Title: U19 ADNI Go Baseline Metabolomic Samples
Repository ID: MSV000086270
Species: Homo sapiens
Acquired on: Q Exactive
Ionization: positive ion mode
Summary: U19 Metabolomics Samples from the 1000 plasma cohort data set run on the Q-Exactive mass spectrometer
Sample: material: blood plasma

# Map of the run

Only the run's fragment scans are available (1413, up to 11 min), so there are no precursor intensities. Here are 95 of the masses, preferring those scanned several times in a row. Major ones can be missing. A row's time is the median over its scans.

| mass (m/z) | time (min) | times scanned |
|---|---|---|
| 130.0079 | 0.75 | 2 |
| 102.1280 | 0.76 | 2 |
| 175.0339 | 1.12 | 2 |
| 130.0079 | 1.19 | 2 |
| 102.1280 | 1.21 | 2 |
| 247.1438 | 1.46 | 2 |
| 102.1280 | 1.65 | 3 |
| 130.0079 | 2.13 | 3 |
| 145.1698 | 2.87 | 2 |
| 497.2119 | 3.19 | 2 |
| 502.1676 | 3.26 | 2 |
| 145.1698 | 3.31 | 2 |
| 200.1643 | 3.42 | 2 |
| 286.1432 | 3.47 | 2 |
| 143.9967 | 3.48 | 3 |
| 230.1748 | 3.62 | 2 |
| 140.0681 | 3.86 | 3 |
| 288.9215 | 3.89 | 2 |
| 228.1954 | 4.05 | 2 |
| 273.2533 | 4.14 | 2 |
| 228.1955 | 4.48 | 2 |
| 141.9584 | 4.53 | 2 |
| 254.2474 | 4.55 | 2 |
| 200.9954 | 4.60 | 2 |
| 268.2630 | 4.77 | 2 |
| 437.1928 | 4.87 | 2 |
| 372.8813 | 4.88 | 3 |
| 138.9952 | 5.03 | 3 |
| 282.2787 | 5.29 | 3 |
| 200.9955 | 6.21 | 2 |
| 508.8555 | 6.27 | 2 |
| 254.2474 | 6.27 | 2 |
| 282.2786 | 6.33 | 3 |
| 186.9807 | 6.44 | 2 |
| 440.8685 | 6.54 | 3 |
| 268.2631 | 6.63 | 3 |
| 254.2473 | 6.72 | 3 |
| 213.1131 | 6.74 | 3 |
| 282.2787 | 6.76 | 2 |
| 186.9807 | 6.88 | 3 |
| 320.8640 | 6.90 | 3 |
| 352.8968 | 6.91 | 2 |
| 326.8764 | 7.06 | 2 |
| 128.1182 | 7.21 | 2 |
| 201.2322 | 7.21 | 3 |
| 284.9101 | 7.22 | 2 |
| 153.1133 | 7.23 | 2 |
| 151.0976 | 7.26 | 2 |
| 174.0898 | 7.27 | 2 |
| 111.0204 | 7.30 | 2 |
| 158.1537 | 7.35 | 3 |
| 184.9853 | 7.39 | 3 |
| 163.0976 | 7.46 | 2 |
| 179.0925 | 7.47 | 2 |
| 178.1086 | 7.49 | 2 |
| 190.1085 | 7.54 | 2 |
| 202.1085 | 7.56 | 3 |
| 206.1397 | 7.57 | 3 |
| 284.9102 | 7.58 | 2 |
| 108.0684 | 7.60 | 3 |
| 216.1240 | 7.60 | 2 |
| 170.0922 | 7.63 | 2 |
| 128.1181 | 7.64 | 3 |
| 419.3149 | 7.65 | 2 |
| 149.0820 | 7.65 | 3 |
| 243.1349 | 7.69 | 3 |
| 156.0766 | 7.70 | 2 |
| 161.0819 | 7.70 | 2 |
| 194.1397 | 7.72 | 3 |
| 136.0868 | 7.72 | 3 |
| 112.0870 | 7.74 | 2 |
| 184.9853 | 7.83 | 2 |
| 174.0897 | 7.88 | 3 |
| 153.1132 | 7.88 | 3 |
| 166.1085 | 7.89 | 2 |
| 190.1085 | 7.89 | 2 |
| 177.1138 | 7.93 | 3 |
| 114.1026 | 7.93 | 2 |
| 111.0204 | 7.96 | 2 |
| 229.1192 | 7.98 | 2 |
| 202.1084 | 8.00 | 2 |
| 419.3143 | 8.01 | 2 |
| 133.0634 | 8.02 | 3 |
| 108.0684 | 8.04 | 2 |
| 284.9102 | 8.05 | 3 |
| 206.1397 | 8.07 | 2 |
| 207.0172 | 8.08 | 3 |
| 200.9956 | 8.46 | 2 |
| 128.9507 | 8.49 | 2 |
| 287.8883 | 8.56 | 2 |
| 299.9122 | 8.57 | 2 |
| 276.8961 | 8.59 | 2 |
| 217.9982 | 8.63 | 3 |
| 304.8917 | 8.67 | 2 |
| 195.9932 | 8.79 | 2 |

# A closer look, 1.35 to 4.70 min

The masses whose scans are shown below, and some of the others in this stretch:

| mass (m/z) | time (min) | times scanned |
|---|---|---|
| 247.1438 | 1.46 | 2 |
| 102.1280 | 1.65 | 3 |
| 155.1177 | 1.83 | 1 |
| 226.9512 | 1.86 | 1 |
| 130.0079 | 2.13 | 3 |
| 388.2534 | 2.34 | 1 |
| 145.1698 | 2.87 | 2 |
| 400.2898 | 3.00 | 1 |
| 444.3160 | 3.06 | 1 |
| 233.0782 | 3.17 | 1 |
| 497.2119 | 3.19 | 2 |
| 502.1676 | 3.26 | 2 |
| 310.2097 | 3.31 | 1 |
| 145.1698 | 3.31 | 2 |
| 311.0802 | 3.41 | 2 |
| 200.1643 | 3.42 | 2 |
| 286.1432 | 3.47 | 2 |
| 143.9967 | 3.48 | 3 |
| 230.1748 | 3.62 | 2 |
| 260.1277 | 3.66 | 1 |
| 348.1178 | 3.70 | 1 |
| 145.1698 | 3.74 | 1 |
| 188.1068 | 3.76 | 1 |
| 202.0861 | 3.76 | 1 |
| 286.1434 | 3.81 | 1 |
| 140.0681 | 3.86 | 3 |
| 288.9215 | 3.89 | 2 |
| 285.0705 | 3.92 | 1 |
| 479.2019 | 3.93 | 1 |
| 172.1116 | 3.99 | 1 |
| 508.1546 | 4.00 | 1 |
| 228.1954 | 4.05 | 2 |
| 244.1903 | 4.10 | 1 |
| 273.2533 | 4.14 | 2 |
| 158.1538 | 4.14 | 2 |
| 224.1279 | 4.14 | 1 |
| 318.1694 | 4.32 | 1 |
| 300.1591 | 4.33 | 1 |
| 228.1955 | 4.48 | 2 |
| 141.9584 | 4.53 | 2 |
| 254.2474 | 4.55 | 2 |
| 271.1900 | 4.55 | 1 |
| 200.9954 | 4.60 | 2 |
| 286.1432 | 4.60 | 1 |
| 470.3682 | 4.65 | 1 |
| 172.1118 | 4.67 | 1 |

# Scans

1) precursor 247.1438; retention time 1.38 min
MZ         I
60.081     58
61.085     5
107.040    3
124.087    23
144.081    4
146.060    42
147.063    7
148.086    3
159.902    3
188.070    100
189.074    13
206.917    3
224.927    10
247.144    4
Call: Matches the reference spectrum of Hypaphorine. Formula C14H18N2O2, ion [M+H]+, structure C[N+](C)(C)C(Cc1c[nH]c2ccccc12)C(=O)[O-].
Annotated peaks: 60.081: C3H10N+ protonated trimethylamine; 144.081: C10H10N+ (C4H9NO2 lost); 146.060: C9H8NO+ (C5H11NO lost); 188.070: C11H10NO2+ (C3H9N lost); 247.144: C14H19N2O2+ precursor

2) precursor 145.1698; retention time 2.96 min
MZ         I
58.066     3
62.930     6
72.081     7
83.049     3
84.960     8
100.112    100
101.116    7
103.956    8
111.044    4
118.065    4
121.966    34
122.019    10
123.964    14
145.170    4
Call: Ion C8H21N2+, likely [M+H]+ of C8H20N2; structure open. Likely class: Organonitrogen compounds.
Annotated peaks: 72.081: C4H10N+ (C4H11N lost); 100.112: C6H14N+ (C2H7N lost); 145.170: C8H21N2+ precursor
Structure candidates for C8H20N2 [M+H]+, most likely first: N,N'-diethylbutane-1,4-diamine, CCNCCCCNCC (0.27); something else (0.73)

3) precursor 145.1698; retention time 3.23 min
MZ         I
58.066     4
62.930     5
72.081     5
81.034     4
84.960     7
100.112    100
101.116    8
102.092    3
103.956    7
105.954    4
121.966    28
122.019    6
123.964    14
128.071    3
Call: Ion C8H21N2+, likely [M+H]+ of C8H20N2; structure open. Likely class: Organonitrogen compounds.
Annotated peaks: 58.066: C3H8N+ (C5H13N lost); 72.081: C4H10N+ (C4H11N lost); 100.112: C6H14N+ (C2H7N lost)
Structure candidates for C8H20N2 [M+H]+, most likely first: N,N'-diethylbutane-1,4-diamine, CCNCCCCNCC (0.28); something else (0.72)

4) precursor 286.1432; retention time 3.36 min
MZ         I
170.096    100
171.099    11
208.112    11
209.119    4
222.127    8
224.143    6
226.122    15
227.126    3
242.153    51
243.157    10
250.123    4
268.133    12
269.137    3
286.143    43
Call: Composition C17H20NO3+; not identified further.
Annotated peaks: 170.096: C12H12N+ (C5H8O3 lost); 208.112: C15H14N+ (C2H6O3 lost); 222.127: C16H16N+ (CH2O2 + H2O lost); 224.143: C16H18N+ (CH2O3 lost); 226.122: C15H16NO+ (C2H4O2 lost); 242.153: C16H20NO+ (CO2 lost); 268.133: C17H18NO2+ (H2O lost); 286.143: C17H20NO3+ precursor

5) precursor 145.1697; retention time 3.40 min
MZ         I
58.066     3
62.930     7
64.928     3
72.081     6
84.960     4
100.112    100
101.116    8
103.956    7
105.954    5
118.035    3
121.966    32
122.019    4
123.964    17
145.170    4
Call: Ion C8H21N2+, likely [M+H]+ of C8H20N2; structure open. Likely class: Organonitrogen compounds.
Annotated peaks: 72.081: C4H10N+ (C4H11N lost); 100.112: C6H14N+ (C2H7N lost); 145.170: C8H21N2+ precursor
Structure candidates for C8H20N2 [M+H]+, most likely first: N,N'-diethylbutane-1,4-diamine, CCNCCCCNCC (0.28); something else (0.72)

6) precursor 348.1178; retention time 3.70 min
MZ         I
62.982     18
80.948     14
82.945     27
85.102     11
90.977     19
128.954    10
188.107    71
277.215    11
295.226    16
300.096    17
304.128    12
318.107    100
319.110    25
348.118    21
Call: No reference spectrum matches. Formula: undetermined. Precursor loses CH2O to 318.107, CO2 to 304.128.

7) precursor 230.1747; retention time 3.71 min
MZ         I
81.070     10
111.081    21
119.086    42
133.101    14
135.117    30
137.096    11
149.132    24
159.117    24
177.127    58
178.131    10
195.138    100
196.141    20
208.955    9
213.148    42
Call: Ion C12H24NO3+, likely [M+NH4]+ of C12H20O3; structure open.
Annotated peaks: 81.070: C6H9+ (C6H15NO3 lost); 111.081: C7H11O+ (C5H13NO2 lost); 119.086: C9H11+; 133.101: C10H13+; 135.117: C10H15+; 137.096: C9H13O+; 149.132: C11H17+; 159.117: C12H15+; 177.127: C12H17O+ (2 H2O + NH3 lost); 195.138: C12H19O2+ (H2O + NH3 lost); 213.148: C12H21O3+ (NH3 lost)

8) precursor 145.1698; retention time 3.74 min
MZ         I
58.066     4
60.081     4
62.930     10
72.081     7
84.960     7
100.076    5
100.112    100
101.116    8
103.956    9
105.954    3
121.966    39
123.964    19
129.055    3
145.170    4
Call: Ion C8H21N2+, likely [M+H]+ of C8H20N2; structure open. Likely class: Organonitrogen compounds.
Annotated peaks: 58.066: C3H8N+ (C5H13N lost); 72.081: C4H10N+ (C4H11N lost); 100.112: C6H14N+ (C2H7N lost); 145.170: C8H21N2+ precursor
Structure candidates for C8H20N2 [M+H]+, most likely first: N,N'-diethylbutane-1,4-diamine, CCNCCCCNCC (0.27); something else (0.73)

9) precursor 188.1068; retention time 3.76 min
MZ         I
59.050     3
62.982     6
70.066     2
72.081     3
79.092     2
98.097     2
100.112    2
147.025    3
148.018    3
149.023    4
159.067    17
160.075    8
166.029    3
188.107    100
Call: Ion C12H14NO+, likely [M+H]+ of C12H13NO; structure open.
Annotated peaks: 59.050: C3H7O+ (C9H7N lost); 70.066: C4H8N+ (C8H6O lost); 72.081: C4H10N+ (C8H4O lost); 159.067: C10H9NO+•; 160.075: C10H10NO+ (C2H4 lost); 188.107: C12H14NO+ precursor
Structure candidates for C12H13NO [M+H]+, most likely first: 2-ethoxynaphthalen-1-amine, CCOc1ccc2ccccc2c1N (0.11); 5-ethoxy-4-methylquinoline, CCOc1cccc2nccc(C)c12 (0.03); something else (0.86)

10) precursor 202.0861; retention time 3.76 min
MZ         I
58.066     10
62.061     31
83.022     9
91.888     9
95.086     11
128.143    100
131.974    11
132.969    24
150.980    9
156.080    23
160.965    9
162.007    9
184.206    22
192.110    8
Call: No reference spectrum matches. Formula: undetermined. Precursor loses CH2O2 to 156.080. Low-mass fragments fit 156.080 C11H10N+, 95.086 C7H11+.

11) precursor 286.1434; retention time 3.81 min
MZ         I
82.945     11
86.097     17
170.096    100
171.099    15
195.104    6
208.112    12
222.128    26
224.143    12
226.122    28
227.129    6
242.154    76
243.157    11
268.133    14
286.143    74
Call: Ion C17H20NO3+, likely [M+H]+ of C17H19NO3; structure open.
Annotated peaks: 86.097: C5H12N+; 170.096: C12H12N+ (C5H8O3 lost); 208.112: C15H14N+ (C2H6O3 lost); 222.128: C16H16N+ (CH2O2 + H2O lost); 224.143: C16H18N+ (CH2O3 lost); 226.122: C15H16NO+ (C2H4O2 lost); 242.154: C16H20NO+ (CO2 lost); 268.133: C17H18NO2+ (H2O lost); 286.143: C17H20NO3+ precursor
Structure candidates, most likely first: C=Cc1cccc2c3c([nH]c12)C(CC)(CC(=O)O)OCC3 as [M+H]+ (0.21); CCC1(CC(=O)O)OCCc2c1[nH]c1c(C(C)O)cccc21 as [M+H-H2O]+ (0.10); something else (0.69)

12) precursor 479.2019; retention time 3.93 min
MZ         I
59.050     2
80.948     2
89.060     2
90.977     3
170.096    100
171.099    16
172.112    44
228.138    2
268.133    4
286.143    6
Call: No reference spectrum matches. Formula: undetermined. Low-mass fragments fit 172.112 C12H14N+, 170.096 C12H12N+.

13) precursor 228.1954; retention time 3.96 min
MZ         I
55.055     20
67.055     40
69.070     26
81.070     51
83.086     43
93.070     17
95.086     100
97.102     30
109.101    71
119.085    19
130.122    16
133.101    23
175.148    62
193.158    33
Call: Composition C13H26NO2+; not identified further. Likely class: Fatty Acyls.
Annotated peaks: 55.055: C4H7+ (C9H19NO2 lost); 67.055: C5H7+ (C8H19NO2 lost); 69.070: C5H9+ (C8H17NO2 lost); 81.070: C6H9+ (C7H17NO2 lost); 83.086: C6H11+ (C7H15NO2 lost); 93.070: C7H9+; 95.086: C7H11+ (C6H15NO2 lost); 97.102: C7H13+ (C6H13NO2 lost); 109.101: C8H13+ (C5H13NO2 lost); 119.085: C9H11+; 130.122: C7H16NO+ (C6H10O lost); 133.101: C10H13+; 175.148: C13H19+ (2 H2O + NH3 lost); 193.158: C13H21O+ (H2O + NH3 lost)

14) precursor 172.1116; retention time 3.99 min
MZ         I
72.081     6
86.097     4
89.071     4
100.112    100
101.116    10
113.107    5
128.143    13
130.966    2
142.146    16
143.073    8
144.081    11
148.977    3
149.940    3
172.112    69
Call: Ion C12H14N+, likely [M+H]+ of C12H13N; structure open.

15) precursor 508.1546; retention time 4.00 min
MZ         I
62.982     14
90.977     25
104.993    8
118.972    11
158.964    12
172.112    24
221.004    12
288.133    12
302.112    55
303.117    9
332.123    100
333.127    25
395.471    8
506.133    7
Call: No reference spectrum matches. Formula: undetermined. Precursor loses C6H8O6 to 332.123. Low-mass fragments fit 172.112 C12H14N+.

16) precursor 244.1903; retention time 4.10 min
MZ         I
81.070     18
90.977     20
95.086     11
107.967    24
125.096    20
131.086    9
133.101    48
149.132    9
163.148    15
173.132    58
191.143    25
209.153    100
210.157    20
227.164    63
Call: Ion C13H26NO3+, likely [M+NH4]+ of C13H22O3; structure open.
Annotated peaks: 81.070: C6H9+ (C7H17NO3 lost); 95.086: C7H11+ (C6H15NO3 lost); 125.096: C8H13O+ (C5H13NO2 lost); 131.086: C10H11+; 133.101: C10H13+; 149.132: C11H17+; 163.148: C12H19+; 173.132: C13H17+; 191.143: C13H19O+ (2 H2O + NH3 lost); 209.153: C13H21O2+ (H2O + NH3 lost); 227.164: C13H23O3+ (NH3 lost)
Structure candidates for C13H22O3 [M+NH4]+, most likely first: tridecane-2,7,12-trione, CC(=O)CCCCC(=O)CCCCC(C)=O (0.28); something else (0.72)

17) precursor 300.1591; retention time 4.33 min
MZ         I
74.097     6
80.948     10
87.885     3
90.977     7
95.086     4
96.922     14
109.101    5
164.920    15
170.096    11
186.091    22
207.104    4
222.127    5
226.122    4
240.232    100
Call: Composition C18H22NO3+; not identified further. Another ion of the same compound would help confirm this. Some main peaks are unassigned, so the spectrum may be mixed.

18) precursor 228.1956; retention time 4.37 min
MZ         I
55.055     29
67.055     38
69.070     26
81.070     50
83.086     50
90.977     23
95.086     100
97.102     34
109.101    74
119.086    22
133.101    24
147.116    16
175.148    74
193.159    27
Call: Composition C13H26NO2+; not identified further. Likely class: Fatty Acyls.
Annotated peaks: 55.055: C4H7+ (C9H19NO2 lost); 67.055: C5H7+ (C8H19NO2 lost); 69.070: C5H9+ (C8H17NO2 lost); 81.070: C6H9+ (C7H17NO2 lost); 83.086: C6H11+ (C7H15NO2 lost); 95.086: C7H11+ (C6H15NO2 lost); 97.102: C7H13+ (C6H13NO2 lost); 109.101: C8H13+ (C5H13NO2 lost); 119.086: C9H11+; 133.101: C10H13+; 147.116: C11H15+; 175.148: C13H19+ (2 H2O + NH3 lost); 193.159: C13H21O+ (H2O + NH3 lost)

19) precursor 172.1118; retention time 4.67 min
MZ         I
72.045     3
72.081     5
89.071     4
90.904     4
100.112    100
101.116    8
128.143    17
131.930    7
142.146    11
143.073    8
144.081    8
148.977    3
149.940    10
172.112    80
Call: Composition C12H14N+; not identified further.

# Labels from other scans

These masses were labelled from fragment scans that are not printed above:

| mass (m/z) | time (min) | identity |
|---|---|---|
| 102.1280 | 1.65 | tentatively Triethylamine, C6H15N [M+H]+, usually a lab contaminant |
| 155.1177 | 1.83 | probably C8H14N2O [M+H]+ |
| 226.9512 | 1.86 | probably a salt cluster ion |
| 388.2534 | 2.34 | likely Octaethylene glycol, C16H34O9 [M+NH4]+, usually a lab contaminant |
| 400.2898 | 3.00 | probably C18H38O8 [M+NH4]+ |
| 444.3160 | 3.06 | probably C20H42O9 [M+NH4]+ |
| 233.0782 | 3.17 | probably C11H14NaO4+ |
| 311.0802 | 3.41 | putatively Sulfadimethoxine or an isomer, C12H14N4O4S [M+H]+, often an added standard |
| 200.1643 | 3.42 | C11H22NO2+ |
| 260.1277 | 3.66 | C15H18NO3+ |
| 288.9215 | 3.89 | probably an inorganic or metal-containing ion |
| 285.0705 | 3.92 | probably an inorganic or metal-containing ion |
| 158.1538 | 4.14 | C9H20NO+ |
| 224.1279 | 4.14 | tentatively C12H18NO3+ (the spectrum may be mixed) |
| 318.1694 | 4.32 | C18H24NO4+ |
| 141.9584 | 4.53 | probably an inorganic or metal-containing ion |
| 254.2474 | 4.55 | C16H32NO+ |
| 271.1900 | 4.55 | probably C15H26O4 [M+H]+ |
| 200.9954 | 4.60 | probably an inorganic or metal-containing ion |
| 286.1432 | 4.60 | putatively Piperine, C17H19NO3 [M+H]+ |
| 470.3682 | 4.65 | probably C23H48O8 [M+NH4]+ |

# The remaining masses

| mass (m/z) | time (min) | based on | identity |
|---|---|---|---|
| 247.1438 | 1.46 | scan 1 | putatively Hypaphorine, C14H18N2O2 [M+H]+ |
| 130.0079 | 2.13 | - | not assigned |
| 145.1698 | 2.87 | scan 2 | probably C8H20N2 [M+H]+ |
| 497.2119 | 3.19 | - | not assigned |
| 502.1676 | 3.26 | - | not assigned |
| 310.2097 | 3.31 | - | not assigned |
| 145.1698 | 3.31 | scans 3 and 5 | probably C8H20N2 [M+H]+ |
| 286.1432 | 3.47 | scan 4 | C17H20NO3+ |
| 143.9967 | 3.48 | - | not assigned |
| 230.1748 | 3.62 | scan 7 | probably C12H20O3 [M+NH4]+ |
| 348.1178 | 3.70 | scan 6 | not assigned |
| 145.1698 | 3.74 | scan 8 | probably C8H20N2 [M+H]+ |
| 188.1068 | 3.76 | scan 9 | probably C12H13NO [M+H]+ |
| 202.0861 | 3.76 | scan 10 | not assigned |
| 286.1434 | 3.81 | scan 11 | probably C17H19NO3 [M+H]+ |
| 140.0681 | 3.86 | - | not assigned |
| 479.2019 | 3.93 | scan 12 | not assigned |
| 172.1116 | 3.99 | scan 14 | probably C12H13N [M+H]+ |
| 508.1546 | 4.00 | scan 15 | not assigned |
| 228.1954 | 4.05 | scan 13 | C13H26NO2+ |
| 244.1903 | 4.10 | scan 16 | probably C13H22O3 [M+NH4]+ |
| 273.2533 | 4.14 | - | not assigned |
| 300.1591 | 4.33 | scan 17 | probably C18H22NO3+ (the spectrum may be mixed) |
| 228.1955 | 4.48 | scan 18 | C13H26NO2+ |
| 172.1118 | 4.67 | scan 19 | probably C12H14N+ |